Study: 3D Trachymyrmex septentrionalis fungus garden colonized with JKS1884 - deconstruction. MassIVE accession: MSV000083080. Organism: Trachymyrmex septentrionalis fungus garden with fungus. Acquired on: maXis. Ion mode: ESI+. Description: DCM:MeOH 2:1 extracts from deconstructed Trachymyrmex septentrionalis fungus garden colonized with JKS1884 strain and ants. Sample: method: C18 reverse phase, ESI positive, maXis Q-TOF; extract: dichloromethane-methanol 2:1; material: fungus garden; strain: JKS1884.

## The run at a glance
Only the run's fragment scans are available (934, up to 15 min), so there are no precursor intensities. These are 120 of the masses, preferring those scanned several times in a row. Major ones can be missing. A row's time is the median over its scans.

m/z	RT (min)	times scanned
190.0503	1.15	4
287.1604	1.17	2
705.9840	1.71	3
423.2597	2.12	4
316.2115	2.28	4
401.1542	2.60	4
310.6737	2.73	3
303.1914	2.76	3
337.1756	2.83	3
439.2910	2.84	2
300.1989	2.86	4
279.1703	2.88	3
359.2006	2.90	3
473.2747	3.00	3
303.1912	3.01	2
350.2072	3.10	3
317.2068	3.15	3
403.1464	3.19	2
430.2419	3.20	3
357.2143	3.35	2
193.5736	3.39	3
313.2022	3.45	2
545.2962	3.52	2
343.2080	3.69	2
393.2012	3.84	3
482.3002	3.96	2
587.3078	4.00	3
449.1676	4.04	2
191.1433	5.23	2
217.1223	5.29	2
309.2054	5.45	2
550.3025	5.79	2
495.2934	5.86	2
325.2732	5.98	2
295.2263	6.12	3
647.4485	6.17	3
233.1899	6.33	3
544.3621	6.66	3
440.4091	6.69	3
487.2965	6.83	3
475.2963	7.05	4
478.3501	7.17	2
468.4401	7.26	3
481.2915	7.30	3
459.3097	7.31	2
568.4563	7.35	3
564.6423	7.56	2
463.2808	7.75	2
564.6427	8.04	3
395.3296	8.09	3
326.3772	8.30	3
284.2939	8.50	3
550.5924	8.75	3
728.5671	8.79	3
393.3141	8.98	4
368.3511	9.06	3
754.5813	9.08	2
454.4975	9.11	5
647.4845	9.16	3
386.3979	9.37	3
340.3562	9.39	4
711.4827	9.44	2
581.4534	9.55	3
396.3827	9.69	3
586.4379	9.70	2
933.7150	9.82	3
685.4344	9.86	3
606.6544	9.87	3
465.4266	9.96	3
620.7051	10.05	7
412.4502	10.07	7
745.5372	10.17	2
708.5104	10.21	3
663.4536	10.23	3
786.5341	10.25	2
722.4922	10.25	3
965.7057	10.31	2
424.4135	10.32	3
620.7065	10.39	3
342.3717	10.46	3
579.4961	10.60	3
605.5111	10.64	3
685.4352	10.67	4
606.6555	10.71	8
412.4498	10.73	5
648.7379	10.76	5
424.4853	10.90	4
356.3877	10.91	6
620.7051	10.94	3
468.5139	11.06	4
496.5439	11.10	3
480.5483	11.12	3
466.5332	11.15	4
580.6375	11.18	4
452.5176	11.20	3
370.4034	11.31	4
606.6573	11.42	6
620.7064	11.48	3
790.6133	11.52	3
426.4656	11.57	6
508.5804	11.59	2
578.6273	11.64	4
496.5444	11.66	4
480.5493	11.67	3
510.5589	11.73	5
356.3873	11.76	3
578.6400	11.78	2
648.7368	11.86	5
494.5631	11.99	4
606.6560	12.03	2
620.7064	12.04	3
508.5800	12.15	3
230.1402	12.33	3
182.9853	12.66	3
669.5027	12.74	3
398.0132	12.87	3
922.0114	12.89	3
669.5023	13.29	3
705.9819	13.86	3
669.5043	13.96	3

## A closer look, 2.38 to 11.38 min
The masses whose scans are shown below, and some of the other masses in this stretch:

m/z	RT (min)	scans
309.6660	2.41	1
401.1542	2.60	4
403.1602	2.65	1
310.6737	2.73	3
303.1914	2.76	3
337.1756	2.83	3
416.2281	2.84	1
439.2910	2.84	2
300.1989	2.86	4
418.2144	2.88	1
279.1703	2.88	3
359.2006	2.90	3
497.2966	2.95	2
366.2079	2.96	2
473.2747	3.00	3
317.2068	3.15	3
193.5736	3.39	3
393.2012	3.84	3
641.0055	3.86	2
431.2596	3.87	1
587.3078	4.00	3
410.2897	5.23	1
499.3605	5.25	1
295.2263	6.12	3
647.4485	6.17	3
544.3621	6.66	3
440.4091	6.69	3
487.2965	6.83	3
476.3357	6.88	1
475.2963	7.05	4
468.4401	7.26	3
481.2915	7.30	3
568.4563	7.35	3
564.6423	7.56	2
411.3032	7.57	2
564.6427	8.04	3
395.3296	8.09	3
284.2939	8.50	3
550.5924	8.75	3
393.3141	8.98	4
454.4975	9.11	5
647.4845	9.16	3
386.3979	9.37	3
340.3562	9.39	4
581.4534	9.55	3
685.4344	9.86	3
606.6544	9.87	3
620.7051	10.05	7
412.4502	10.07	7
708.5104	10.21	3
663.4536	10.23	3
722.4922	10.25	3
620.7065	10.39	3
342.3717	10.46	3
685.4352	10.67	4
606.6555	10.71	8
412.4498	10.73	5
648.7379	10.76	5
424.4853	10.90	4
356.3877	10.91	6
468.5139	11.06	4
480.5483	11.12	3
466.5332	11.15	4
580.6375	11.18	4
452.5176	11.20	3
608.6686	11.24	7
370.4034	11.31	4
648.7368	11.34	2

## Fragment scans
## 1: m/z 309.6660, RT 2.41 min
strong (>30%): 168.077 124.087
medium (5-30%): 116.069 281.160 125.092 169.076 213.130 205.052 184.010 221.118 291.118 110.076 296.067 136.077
Unassigned.

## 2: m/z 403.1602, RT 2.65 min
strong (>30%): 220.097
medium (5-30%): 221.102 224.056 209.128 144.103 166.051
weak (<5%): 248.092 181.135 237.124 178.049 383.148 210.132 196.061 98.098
Fragments with one fitting formula: 144.103 C7H14NO2+. Tentative formulas, best first: C19H23N4O6+ 0.48.

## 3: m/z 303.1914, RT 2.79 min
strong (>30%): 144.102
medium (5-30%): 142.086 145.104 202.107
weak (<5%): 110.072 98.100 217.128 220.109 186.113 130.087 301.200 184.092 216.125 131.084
Best ion formula, uncertain: C14H27N2O5+. A better scan would help confirm this.
Peak assignments:
  142.086 C7H12NO2+
  144.102 C7H14NO2+
  202.107 C9H16NO4+

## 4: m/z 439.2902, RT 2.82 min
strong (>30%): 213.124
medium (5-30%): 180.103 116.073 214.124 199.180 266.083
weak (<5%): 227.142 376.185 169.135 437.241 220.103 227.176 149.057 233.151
Tentatively CCC(C)C(N)C(=O)NC(CC(C)C)C(=O)N1CCCC1C(=O)N1CCCC1C(=O)O or a related isomer (C22H38N4O5, [M+H]+). Class: Polypeptides.
Ranked candidates for C22H38N4O5 [M+H]+:
  CCC(C)C(N)C(=O)NC(CC(C)C)C(=O)N1CCCC1C(=O)N1CCCC1C(=O)O, p=15%
  CCC(C)C(NC(=O)C(N)CC(C)C)C(=O)N1CCCC1C(=O)N1CCCC1C(=O)O (in silico), p=5%
  CCC(C)C(N)C(=O)NC(C(=O)N1CCCC1C(=O)N1CCCC1C(=O)O)C(C)CC (in silico), p=4%
  CC(C)CC(N)C(=O)NC(CC(C)C)C(=O)N1CCCC1C(=O)N1CCCC1C(=O)O (in silico), p=4%
  none of these, p=72%
Peak assignments:
  180.103 C10H14NO2+
  213.124 C10H17N2O3+

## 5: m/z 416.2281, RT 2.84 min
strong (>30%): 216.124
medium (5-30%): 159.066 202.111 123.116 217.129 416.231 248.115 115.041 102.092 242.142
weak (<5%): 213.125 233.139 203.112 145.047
Ion C20H34NO8+, likely [M+H]+ of C20H33NO8; structure open. A better scan would help confirm this.
Peak assignments:
  102.092 C5H12NO+
  159.066 C7H11O4+
  216.124 C10H18NO4+
  248.115 C10H18NO6+
  416.231 precursor

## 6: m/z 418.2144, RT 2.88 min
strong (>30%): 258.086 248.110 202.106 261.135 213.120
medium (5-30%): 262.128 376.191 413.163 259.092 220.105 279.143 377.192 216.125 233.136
Unknown.

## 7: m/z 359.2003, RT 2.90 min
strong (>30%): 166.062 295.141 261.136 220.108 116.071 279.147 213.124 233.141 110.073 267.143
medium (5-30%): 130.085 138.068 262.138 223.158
Fragments with one fitting formula: 116.071 C5H10NO2+.

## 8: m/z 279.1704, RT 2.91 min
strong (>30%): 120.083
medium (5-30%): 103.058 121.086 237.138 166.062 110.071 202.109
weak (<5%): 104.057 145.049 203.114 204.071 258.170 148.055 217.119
Composition C15H23N2O3+; not identified further. A better scan would help confirm this. Much of the strong signal is not assigned to this ion.

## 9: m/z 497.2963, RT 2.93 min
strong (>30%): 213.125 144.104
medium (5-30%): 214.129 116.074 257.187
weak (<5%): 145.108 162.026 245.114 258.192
Best ion formula, uncertain: C24H41N4O7+.
Peak assignments:
  213.125 C10H17N2O3+
  257.187 C13H25N2O3+

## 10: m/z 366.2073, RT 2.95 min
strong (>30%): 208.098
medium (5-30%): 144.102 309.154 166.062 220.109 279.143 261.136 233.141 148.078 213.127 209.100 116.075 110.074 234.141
Best ion formula, uncertain: C23H28NO3+. A better scan would help confirm this.
Peak assignments:
  144.102 C7H14NO2+
  166.062 C9H10O3+•
  208.098 C11H14NO3+
  213.127 C15H17O+
  233.141 C14H19NO2+•
  261.136 C15H19NO3+•

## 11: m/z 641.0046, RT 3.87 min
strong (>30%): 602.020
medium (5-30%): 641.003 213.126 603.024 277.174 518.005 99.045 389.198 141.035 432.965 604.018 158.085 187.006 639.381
Fragments with one fitting formula: 99.045 C5H7O2+.

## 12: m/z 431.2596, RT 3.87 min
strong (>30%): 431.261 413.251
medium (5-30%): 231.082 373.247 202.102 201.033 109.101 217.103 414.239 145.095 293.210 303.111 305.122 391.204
Neutral losses: H2O to 413.251. Fragments with one fitting formula: 109.101 C8H13+.

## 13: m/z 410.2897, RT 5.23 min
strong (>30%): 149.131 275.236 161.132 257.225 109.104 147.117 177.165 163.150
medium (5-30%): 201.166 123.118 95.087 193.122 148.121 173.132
Fragments with one fitting formula: 161.132 C12H17+, 147.117 C11H15+.

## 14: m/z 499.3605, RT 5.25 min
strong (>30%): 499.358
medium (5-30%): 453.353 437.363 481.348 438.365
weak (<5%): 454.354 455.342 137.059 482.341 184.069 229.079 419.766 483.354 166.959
Unassigned.

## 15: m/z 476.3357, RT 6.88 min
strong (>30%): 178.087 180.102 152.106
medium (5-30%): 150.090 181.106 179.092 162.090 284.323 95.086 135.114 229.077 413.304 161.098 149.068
Best ion formula, uncertain: C28H46NO5+.
Peak assignments:
  95.086 C7H11+
  152.106 C9H14NO+
  178.087 C10H12NO2+
  180.102 C10H14NO2+
  413.304 C27H41O3+

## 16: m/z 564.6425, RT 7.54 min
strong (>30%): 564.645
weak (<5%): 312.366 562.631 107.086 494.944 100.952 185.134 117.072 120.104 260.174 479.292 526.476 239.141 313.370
Best ion formula, uncertain: C39H82N+.

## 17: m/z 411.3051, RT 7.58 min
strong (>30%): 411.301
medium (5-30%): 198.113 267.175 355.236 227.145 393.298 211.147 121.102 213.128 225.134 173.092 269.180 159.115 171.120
Neutral losses: H2O to 393.298. Fragments with one fitting formula: 173.092 C7H13N2O3+, 121.102 C9H13+.

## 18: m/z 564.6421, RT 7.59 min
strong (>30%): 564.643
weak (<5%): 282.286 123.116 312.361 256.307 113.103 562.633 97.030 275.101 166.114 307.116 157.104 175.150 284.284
Best ion formula, uncertain: C39H82N+. A better scan would help confirm this.

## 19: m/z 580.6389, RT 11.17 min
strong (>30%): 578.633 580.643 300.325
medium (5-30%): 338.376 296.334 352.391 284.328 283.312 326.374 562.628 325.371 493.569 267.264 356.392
Best ion formula, uncertain: C39H82NO+. A better scan would help confirm this.

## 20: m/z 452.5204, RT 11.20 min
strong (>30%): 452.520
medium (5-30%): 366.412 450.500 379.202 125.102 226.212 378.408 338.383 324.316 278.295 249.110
Best ion formula, uncertain: C31H66N+. A better scan would help confirm this.

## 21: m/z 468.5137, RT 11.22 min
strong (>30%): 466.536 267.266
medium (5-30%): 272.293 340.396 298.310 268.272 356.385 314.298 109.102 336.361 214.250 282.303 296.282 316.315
Best ion formula, uncertain: C31H66NO+. A better scan would help confirm this. Much of the strong signal is not assigned to this ion.

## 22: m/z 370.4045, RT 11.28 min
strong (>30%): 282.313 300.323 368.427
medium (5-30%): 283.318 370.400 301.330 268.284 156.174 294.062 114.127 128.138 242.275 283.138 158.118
Best ion formula, uncertain: C24H52NO+. A better scan would help confirm this. Much of the strong signal is not assigned to this ion.

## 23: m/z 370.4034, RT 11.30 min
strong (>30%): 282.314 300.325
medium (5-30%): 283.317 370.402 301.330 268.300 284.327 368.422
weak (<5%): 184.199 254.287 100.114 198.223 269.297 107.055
Best ion formula, uncertain: C24H52NO+. A better scan would help confirm this.

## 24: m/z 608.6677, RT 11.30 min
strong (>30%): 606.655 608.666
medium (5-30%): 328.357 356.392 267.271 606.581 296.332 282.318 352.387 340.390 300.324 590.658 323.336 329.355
Tentative formulas, best first: C41H86NO+ 0.62. Top candidate: [M+H]+ of C41H85NO. Under C41H86NO+: fragments: 328.357 C21H46NO+, 296.332 C20H42N+, 267.271 C18H35O+.

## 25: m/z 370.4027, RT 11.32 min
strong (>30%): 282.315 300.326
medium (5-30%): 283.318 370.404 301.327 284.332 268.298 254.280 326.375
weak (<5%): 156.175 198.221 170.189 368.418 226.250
Best ion formula, uncertain: C24H52NO+. A better scan would help confirm this.
Peak assignments:
  156.175 C10H22N+
  282.315 C19H40N+
  284.332 C19H42N+
  300.326 C19H42NO+
  370.404 precursor

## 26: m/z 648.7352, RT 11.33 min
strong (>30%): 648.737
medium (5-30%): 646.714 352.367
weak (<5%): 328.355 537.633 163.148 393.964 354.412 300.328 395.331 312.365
Best ion formula, uncertain: C45H94N+. A better scan would help confirm this.

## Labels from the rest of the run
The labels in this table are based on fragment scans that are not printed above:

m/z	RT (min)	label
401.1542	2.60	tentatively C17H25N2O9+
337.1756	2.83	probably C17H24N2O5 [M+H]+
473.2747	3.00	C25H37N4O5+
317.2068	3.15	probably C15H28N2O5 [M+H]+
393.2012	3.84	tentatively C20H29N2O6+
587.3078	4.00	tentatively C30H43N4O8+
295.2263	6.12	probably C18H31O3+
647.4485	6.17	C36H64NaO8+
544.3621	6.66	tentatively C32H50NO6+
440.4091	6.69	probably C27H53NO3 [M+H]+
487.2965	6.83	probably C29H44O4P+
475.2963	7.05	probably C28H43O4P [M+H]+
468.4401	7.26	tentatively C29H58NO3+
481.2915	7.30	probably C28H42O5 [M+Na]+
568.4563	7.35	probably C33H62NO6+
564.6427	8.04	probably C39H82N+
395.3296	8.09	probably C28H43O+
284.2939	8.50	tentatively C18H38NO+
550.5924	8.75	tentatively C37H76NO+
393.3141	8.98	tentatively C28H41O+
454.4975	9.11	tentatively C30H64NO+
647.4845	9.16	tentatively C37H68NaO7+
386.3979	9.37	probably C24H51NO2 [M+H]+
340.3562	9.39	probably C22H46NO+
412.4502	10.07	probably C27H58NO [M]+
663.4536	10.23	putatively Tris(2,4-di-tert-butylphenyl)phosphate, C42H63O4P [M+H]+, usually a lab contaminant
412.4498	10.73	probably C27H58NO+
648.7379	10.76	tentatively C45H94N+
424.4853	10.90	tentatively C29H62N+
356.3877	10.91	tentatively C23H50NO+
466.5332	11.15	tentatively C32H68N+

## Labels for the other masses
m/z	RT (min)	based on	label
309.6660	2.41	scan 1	not assigned
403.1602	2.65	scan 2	not assigned
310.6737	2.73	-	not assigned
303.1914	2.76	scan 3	tentatively C14H27N2O5+
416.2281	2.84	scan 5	probably C20H33NO8 [M+H]+
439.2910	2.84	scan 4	tentatively CCC(C)C(N)C(=O)NC(CC(C)C)C(=O)N1CCCC1C(=O)N1CCCC1C(=O)O or an isomer, C22H38N4O5 [M+H]+
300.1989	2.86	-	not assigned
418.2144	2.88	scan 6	not assigned
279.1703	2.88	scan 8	probably C15H23N2O3+ (the spectrum may be mixed)
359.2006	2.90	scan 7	not assigned
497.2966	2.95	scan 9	tentatively C24H41N4O7+
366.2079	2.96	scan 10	tentatively C23H28NO3+
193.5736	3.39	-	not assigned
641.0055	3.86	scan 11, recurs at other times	not assigned (perhaps background, or a peak's tail)
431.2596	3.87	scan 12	not assigned
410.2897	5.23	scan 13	not assigned
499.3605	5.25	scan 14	not assigned
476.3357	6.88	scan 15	tentatively C28H46NO5+
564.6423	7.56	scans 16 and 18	tentatively C39H82N+
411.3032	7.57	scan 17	not assigned
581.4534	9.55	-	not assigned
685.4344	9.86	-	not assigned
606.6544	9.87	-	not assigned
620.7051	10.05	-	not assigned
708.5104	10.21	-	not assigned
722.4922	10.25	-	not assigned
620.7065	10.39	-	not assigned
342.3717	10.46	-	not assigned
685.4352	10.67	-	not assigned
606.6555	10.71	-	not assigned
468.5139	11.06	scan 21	tentatively C31H66NO+ (the spectrum may be mixed)
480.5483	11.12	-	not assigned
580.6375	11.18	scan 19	tentatively C39H82NO+
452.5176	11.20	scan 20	tentatively C31H66N+
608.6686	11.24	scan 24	not assigned
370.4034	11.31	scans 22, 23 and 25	tentatively C24H52NO+ (the spectrum may be mixed)
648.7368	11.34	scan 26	tentatively C45H94N+